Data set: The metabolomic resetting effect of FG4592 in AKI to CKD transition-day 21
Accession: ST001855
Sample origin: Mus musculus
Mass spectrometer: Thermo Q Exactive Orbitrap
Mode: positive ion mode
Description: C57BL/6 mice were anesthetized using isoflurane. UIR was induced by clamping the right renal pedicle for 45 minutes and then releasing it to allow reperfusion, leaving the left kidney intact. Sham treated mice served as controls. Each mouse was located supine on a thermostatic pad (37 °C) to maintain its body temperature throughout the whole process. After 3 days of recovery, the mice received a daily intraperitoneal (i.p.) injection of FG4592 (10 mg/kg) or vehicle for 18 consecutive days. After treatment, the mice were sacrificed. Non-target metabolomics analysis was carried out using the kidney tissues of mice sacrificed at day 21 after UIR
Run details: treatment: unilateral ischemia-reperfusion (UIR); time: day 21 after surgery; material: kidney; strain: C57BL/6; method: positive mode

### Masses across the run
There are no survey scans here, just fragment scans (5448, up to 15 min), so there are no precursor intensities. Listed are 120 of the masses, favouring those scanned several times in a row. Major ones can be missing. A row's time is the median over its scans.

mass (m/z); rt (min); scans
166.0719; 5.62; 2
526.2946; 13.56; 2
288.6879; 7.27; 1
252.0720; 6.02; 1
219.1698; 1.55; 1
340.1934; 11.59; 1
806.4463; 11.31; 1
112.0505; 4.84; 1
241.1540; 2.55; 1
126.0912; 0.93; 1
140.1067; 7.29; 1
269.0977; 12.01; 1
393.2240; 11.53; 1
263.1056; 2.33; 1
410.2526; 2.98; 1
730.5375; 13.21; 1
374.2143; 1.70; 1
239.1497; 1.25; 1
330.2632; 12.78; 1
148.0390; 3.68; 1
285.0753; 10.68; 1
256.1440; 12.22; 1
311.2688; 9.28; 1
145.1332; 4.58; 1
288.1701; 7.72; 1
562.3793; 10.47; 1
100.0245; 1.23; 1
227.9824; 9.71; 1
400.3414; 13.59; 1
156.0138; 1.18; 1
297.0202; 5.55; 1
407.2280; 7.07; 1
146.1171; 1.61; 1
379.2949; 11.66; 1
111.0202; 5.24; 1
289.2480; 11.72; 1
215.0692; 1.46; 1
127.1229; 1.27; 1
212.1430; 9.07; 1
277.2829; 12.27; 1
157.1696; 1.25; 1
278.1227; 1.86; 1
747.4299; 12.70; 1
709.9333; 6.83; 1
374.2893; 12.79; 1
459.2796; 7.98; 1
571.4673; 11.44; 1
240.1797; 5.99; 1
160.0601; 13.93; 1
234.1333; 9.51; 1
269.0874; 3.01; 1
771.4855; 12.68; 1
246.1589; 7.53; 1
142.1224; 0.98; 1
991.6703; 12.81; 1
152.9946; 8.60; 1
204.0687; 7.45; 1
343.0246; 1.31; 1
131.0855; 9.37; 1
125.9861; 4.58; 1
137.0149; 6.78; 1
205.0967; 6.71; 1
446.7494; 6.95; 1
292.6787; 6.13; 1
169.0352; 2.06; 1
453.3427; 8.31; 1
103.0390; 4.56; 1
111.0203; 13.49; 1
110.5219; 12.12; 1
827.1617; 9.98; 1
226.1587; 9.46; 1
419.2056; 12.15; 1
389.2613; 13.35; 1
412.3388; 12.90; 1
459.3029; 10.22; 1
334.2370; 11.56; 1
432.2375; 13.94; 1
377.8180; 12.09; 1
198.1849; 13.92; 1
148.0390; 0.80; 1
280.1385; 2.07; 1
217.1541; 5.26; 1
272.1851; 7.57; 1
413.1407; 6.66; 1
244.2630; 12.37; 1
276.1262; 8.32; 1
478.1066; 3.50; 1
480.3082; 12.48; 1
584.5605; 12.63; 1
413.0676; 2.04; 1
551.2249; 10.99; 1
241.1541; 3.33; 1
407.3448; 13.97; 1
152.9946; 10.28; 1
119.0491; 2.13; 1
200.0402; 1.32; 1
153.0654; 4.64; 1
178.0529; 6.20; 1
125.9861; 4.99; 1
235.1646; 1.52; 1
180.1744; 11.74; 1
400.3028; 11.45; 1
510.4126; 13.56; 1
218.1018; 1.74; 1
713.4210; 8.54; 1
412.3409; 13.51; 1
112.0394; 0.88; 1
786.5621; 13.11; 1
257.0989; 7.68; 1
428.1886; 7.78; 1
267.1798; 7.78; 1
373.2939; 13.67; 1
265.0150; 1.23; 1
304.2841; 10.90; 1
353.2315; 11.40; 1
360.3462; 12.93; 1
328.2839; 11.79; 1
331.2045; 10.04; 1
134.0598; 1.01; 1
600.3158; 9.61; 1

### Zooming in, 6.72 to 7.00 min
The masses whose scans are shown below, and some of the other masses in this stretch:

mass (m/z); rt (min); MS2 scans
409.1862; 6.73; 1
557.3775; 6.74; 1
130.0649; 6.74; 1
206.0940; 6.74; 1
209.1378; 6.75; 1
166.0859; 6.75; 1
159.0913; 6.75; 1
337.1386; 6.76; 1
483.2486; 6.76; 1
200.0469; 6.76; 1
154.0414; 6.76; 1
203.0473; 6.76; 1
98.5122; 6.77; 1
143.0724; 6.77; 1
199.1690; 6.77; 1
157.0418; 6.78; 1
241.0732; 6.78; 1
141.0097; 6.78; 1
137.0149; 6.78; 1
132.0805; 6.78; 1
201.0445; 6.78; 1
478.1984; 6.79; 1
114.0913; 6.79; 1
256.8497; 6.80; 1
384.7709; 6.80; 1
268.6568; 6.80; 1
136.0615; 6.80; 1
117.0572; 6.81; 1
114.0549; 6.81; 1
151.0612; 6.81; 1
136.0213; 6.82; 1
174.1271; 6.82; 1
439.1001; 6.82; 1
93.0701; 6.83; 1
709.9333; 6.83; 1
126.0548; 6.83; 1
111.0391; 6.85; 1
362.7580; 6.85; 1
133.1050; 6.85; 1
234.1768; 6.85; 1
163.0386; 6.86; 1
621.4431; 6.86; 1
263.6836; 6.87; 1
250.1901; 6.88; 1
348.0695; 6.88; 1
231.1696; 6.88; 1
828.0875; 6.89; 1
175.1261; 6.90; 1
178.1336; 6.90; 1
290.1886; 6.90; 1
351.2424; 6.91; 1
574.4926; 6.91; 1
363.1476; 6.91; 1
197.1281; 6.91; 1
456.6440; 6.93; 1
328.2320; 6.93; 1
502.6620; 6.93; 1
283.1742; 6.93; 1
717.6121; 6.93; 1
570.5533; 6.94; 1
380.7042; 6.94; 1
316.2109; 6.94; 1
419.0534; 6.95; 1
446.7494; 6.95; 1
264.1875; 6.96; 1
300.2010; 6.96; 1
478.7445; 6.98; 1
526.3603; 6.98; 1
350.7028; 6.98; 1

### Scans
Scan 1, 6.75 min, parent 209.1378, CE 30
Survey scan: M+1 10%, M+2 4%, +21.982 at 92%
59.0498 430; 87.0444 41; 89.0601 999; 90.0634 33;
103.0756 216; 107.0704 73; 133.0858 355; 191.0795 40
Ion formula C9H21O5+; adduct and structure open. Confidence 1.00. Class: Organooxygen compounds.
Peak assignments: 59.0498 = C3H7O+; 87.0444 = C4H7O2+; 89.0601 = C4H9O2+; 103.0756 = C5H11O2+; 107.0704 = C4H11O3+; 133.0858 = C6H13O3+

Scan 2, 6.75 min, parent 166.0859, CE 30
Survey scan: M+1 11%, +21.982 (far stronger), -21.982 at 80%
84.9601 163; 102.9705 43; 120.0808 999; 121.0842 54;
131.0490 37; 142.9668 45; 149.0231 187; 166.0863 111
[M+H]+ of C9H11NO2, probably Phenylalanine, NC(Cc1ccccc1)C(=O)O. Confidence 0.86.
Peak assignments: 120.0808 = C8H10N+ phenylalanine immonium; 166.0863 = precursor
Structure candidates for C9H11NO2 [M+H]+, most likely first: Phenylalanine, NC(Cc1ccccc1)C(=O)O 86%; none of these 14%

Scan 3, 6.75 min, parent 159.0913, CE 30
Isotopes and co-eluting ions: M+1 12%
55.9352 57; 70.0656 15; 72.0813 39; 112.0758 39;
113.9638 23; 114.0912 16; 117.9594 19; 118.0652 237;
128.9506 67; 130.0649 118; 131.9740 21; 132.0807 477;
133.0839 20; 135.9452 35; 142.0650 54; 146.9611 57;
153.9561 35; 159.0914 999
Ion formula C10H11N2+; adduct and structure open. This scan alone may not settle the call. Confidence 0.94.
Peak assignments: 118.0652 = C8H8N+; 130.0649 = C9H8N+; 132.0807 = C9H10N+; 142.0650 = C10H8N+; 159.0914 = precursor

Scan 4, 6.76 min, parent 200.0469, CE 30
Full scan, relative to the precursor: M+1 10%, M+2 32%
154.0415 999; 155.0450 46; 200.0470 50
[M+H]+ of C9H10ClNO2, probably Fenclonine, NC(Cc1ccc(Cl)cc1)C(=O)O. Confidence 0.86. Class: Carboxylic acids and derivatives.
Peak assignments: 154.0415 = C8H9ClN+; 200.0470 = precursor
Structure candidates for C9H10ClNO2 [M+H]+, most likely first: Fenclonine, NC(Cc1ccc(Cl)cc1)C(=O)O 86%; none of these 14%

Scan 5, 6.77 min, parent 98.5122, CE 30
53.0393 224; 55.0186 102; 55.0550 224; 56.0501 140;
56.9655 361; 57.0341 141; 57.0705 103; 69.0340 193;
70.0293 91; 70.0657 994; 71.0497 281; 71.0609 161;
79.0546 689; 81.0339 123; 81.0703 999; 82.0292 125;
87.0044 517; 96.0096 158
Not annotated.

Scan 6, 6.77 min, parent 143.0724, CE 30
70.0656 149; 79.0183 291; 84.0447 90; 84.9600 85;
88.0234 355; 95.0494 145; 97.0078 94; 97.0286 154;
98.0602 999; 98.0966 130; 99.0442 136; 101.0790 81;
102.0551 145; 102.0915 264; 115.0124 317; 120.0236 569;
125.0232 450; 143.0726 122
Fragments with one fitting formula: 99.0442 C5H7O2+, 97.0286 C5H5O2+, 95.0494 C6H7O+. The spectrum may be mixed.

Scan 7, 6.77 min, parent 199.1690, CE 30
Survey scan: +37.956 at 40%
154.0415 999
Ion formula C12H23O2+; adduct and structure open. This scan alone may not settle the call. Much of the strong signal is not assigned to this ion.

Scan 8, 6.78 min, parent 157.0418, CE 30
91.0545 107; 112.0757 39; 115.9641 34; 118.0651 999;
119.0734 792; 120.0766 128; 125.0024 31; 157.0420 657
Fragments with one fitting formula: 91.0545 C7H7+.

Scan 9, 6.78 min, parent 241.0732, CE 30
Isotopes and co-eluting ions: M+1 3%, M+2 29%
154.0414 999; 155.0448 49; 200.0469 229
Tentative composition C11H14ClN2O2+. Confidence 0.56.
Peak assignments: 154.0414 = C8H9ClN+; 200.0469 = C9H11ClNO2+

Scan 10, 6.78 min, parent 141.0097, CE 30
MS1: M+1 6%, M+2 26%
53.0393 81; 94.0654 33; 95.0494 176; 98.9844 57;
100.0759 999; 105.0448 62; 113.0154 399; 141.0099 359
Tentative composition C7H6ClO+. The call may need more than this one scan. Much of the strong signal is not assigned to this ion.

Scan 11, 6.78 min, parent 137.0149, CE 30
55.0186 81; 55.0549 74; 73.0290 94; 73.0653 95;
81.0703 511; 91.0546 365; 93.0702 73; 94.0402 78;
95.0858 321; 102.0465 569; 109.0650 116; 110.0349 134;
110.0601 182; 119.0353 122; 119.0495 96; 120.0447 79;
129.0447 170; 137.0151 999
Ion formula C8H6Cl+; adduct and structure open. This ion alone may not settle the call. The spectrum may be mixed.

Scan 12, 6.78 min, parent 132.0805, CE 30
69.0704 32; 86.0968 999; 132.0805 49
Ion formula C9H10N+; adduct and structure open. Much of the strong signal is not assigned to this ion. The spectrum may be mixed.

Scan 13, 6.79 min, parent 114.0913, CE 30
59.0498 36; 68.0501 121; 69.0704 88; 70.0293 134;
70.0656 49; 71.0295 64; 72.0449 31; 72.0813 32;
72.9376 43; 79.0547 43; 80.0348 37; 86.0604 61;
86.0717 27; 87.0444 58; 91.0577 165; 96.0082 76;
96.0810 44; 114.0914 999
C6H12NO+; most likely C6H11NO as [M+H]+. No structure assigned. Confidence 0.77. The spectrum may be mixed.
Peak assignments: 59.0498 = C3H7O+; 68.0501 = C4H6N+; 69.0704 = C5H9+; 70.0293 = C3H4NO+; 70.0656 = C4H8N+; 72.0449 = C3H6NO+; 72.0813 = C4H10N+; 79.0547 = C6H7+; 86.0604 = C4H8NO+; 96.0810 = C6H10N+; 114.0914 = precursor
Structure candidates for C6H11NO [M+H]+, most likely first: Caprolactam, OC1=NCCCCC1 36%; 2-hydroxyhexanenitrile, CCCCC(O)C#N 4%; none of these 60%

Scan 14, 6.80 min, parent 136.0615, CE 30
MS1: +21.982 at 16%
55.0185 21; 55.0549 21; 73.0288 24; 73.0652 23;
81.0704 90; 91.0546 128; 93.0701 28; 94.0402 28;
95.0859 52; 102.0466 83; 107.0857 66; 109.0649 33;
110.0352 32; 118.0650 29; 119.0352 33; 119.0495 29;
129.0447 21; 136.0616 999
Tentative composition C5H6N5+.

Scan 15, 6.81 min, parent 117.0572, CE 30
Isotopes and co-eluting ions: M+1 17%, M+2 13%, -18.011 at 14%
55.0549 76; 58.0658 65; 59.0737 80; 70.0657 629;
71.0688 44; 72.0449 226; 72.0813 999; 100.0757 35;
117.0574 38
No confident match or formula.

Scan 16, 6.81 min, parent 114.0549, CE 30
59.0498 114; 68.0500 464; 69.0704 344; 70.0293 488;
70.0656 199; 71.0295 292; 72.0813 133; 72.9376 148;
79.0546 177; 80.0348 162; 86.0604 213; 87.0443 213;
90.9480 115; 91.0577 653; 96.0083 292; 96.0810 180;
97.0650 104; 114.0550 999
C5H8NO2+; most likely C5H7NO2 as [M+H]+. No structure assigned. The spectrum may be mixed.

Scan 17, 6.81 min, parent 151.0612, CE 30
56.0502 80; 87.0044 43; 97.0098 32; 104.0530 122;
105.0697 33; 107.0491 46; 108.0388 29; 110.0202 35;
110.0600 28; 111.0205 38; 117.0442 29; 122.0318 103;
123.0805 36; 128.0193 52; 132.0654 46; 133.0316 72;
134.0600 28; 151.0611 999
Tentative composition C6H7N4O+. The call may need more than this one scan.

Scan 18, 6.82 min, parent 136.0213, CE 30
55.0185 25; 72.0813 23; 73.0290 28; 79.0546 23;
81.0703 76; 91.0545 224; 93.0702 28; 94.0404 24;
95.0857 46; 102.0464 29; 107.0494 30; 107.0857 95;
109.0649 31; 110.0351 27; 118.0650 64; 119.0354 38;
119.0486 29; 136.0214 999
Tentative composition C7H6NS+. The call may need more than this one scan. The spectrum may be mixed.

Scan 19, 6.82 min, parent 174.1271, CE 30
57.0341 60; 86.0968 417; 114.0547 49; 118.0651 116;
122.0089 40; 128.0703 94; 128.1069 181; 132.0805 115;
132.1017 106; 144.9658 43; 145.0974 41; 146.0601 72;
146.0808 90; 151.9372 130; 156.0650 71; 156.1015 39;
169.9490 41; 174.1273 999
Tentative composition C12H16N+. The spectrum may be mixed.

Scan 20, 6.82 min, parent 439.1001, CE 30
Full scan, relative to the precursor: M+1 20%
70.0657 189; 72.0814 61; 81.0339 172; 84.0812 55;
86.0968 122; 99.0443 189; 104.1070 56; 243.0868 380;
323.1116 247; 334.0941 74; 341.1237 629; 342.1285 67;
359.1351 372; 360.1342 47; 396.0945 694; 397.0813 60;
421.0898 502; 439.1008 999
C17H20N4O8P+; most likely C17H19N4O8P as [M+H]+. No structure assigned. Confidence 0.91. Class: Pteridines and derivatives.
Peak assignments: 70.0657 = C4H8N+; 72.0814 = C4H10N+; 81.0339 = C5H5O+; 84.0812 = C5H10N+; 86.0968 = C5H12N+; 99.0443 = C5H7O2+; 104.1070 = C5H14NO+; 341.1237 = C17H17N4O4+; 359.1351 = C17H19N4O5+; 397.0813 = C16H18N2O8P+; 421.0898 = C17H18N4O7P+; 439.1008 = precursor
Structure candidates, most likely first: Cc1cc2nc3c(O)nc(=O)nc-3n(CC(O)C(O)C3COP(=O)(O)O3)c2cc1C as [M+H]+ 17%; flavin mononucleotide, Cc1cc2nc3c(O)nc(=O)nc-3n(CC(O)C(O)C(O)COP(=O)(O)O)c2cc1C as [M+H-H2O]+ 4%; none of these 79%

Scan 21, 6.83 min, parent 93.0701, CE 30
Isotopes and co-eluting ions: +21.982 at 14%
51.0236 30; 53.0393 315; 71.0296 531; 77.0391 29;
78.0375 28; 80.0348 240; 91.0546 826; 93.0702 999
Tentative composition C7H9+. The call may need more than this one scan.

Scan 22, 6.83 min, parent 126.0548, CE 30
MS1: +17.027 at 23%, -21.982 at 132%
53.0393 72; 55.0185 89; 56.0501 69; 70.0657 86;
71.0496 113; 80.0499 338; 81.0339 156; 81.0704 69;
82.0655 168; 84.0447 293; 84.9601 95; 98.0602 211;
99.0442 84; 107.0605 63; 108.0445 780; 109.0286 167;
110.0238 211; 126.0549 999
C6H8NO2+; most likely C6H7NO2 as [M+H]+. No structure assigned. Confidence 0.79.
Peak assignments: 53.0393 = C4H5+; 55.0185 = C3H3O+; 56.0501 = C3H6N+; 70.0657 = C4H8N+; 71.0496 = C4H7O+; 80.0499 = C5H6N+; 81.0339 = C5H5O+; 82.0655 = C5H8N+; 84.0447 = C4H6NO+; 98.0602 = C5H8NO+; 99.0442 = C5H7O2+; 108.0445 = C6H6NO+; 109.0286 = C6H5O2+; 110.0238 = C5H4NO2+; 126.0549 = precursor

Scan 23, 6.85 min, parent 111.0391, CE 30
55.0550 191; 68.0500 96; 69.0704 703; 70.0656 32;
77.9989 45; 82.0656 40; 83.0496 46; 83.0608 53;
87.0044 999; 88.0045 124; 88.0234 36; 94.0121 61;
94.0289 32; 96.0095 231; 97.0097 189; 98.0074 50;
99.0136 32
No confident match or formula. The spectrum may be mixed.

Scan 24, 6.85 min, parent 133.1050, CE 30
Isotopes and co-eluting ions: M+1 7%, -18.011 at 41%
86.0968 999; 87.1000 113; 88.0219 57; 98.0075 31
C6H14NO2+; most likely C6H13NO2 as [M+H]+. No structure assigned. Confidence 0.93. Class: Carboxylic acids and derivatives. The selected precursor is its M+1 isotope peak.

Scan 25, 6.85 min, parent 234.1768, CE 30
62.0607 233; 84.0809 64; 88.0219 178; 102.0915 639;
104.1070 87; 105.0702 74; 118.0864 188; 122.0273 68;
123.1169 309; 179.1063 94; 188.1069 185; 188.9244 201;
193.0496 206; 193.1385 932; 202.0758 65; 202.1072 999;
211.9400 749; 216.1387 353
No confident match or formula.

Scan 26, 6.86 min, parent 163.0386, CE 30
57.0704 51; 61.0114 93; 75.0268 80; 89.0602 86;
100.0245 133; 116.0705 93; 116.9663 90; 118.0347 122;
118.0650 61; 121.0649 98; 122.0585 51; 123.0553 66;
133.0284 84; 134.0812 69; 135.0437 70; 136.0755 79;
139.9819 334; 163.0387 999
Tentative composition C9H7O3+. This ion alone may not settle the call. The spectrum may be mixed.

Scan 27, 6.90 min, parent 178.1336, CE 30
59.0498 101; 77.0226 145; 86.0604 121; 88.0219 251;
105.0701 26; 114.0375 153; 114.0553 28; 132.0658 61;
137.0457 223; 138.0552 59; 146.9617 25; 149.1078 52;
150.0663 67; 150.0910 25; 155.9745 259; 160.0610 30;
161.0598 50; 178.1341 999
Fragments with one fitting formula: 149.1078 C9H13N2+, 105.0701 C8H9+. The spectrum may be mixed.

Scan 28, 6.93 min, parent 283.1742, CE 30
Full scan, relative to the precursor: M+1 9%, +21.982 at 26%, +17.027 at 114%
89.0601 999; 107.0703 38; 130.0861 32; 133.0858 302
[M+H]+ of C12H26O7, probably Hexaethylene glycol, OCCOCCOCCOCCOCCOCCO. Confidence 0.82. Class: Organooxygen compounds.
Peak assignments: 89.0601 = C4H9O2+ (piece *CCOCCO); 133.0858 = C6H13O3+ (piece *CCOCCOCCO)
Structure candidates for C12H26O7 [M+H]+, most likely first: Hexaethylene glycol, OCCOCCOCCOCCOCCOCCO 82%; none of these 18%

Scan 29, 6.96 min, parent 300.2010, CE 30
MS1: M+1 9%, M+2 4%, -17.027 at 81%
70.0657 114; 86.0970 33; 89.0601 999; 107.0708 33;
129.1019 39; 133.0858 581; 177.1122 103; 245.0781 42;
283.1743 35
Elutes with scan 28, and the two masses fit one molecule, C12H26O7, as [M+H]+ there and [M+NH4]+ here. [M+NH4]+ of C12H26O7, probably Hexaethylene glycol, OCCOCCOCCOCCOCCOCCO. Confidence 0.86. Class: Organooxygen compounds.
Peak assignments: 89.0601 = C4H9O2+ (piece *CCOCCO); 133.0858 = C6H13O3+ (piece *CCOCCOCCO)
Structure candidates for C12H26O7 [M+NH4]+, most likely first: Hexaethylene glycol, OCCOCCOCCOCCOCCOCCO 86%; none of these 14%

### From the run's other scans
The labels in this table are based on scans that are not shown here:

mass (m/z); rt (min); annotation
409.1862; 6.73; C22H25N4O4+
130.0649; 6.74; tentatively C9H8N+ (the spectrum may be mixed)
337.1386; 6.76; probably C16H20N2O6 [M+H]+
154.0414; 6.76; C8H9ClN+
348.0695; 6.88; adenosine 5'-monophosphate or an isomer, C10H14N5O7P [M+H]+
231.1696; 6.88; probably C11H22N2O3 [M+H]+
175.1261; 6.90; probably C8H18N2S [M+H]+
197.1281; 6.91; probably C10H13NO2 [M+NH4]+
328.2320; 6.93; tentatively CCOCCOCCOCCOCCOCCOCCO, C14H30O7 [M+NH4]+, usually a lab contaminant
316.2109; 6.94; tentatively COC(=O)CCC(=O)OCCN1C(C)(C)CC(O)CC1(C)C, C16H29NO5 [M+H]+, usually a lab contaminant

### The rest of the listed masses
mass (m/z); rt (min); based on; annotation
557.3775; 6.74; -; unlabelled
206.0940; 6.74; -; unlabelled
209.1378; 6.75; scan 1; C9H21O5+
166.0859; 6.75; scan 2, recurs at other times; likely Phenylalanine, C9H11NO2 [M+H]+ (perhaps background, or a peak's tail)
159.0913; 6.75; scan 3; probably C10H11N2+
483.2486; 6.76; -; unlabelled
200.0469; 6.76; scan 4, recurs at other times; likely Fenclonine, C9H10ClNO2 [M+H]+, often an added standard (perhaps background, or a peak's tail)
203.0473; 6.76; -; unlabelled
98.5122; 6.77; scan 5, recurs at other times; unlabelled (perhaps background, or a peak's tail)
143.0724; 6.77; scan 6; unlabelled
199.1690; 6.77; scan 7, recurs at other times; probably C12H23O2+ (the spectrum may be mixed) (perhaps background, or a peak's tail)
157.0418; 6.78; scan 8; unlabelled
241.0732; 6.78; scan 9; tentatively C11H14ClN2O2+
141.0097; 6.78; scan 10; tentatively C7H6ClO+ (the spectrum may be mixed)
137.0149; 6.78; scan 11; probably C8H6Cl+ (the spectrum may be mixed)
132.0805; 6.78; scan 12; probably C9H10N+ (the spectrum may be mixed)
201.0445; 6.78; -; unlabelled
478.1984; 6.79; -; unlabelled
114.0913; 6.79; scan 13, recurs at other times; probably C6H11NO [M+H]+ (the spectrum may be mixed) (perhaps background, or a peak's tail)
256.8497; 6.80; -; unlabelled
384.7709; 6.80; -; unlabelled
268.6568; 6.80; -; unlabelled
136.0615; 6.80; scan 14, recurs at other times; tentatively C5H6N5+ (perhaps background, or a peak's tail)
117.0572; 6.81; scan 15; unlabelled
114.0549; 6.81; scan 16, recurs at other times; probably C5H7NO2 [M+H]+ (the spectrum may be mixed) (perhaps background, or a peak's tail)
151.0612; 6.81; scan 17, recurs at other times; tentatively C6H7N4O+ (perhaps background, or a peak's tail)
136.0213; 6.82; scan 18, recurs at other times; tentatively C7H6NS+ (the spectrum may be mixed) (perhaps background, or a peak's tail)
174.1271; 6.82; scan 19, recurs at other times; tentatively C12H16N+ (the spectrum may be mixed) (perhaps background, or a peak's tail)
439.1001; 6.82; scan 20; probably C17H19N4O8P [M+H]+
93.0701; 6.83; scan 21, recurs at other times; tentatively C7H9+ (perhaps background, or a peak's tail)
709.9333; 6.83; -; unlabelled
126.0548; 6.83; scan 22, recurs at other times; probably C6H7NO2 [M+H]+ (perhaps background, or a peak's tail)
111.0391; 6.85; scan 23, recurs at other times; unlabelled (perhaps background, or a peak's tail)
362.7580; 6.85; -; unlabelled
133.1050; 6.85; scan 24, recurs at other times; perhaps an isotope peak of C6H14NO2+ (perhaps background, or a peak's tail)
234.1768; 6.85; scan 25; unlabelled
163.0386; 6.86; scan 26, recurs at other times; tentatively C9H7O3+ (the spectrum may be mixed) (perhaps background, or a peak's tail)
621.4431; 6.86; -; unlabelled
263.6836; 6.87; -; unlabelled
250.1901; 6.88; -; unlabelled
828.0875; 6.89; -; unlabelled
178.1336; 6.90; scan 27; unlabelled
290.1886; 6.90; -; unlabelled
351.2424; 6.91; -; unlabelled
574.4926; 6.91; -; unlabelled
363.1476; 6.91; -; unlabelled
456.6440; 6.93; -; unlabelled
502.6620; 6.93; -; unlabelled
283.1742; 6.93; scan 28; likely Hexaethylene glycol, C12H26O7 [M+H]+, usually a lab contaminant
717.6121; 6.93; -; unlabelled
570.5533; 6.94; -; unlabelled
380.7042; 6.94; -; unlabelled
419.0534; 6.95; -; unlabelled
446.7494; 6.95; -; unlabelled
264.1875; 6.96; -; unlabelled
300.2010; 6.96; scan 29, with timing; probably [M+NH4]+ of the molecule that gives 283.1742 (likely Hexaethylene glycol), usually a lab contaminant
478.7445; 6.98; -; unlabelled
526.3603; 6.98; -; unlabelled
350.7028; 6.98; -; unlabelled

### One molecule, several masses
- At 6.93 min, 2 masses probably come from one molecule, likely Hexaethylene glycol (C12H26O7), usually a lab contaminant: 283.1742 [M+H]+ and 300.2010 [M+NH4]+.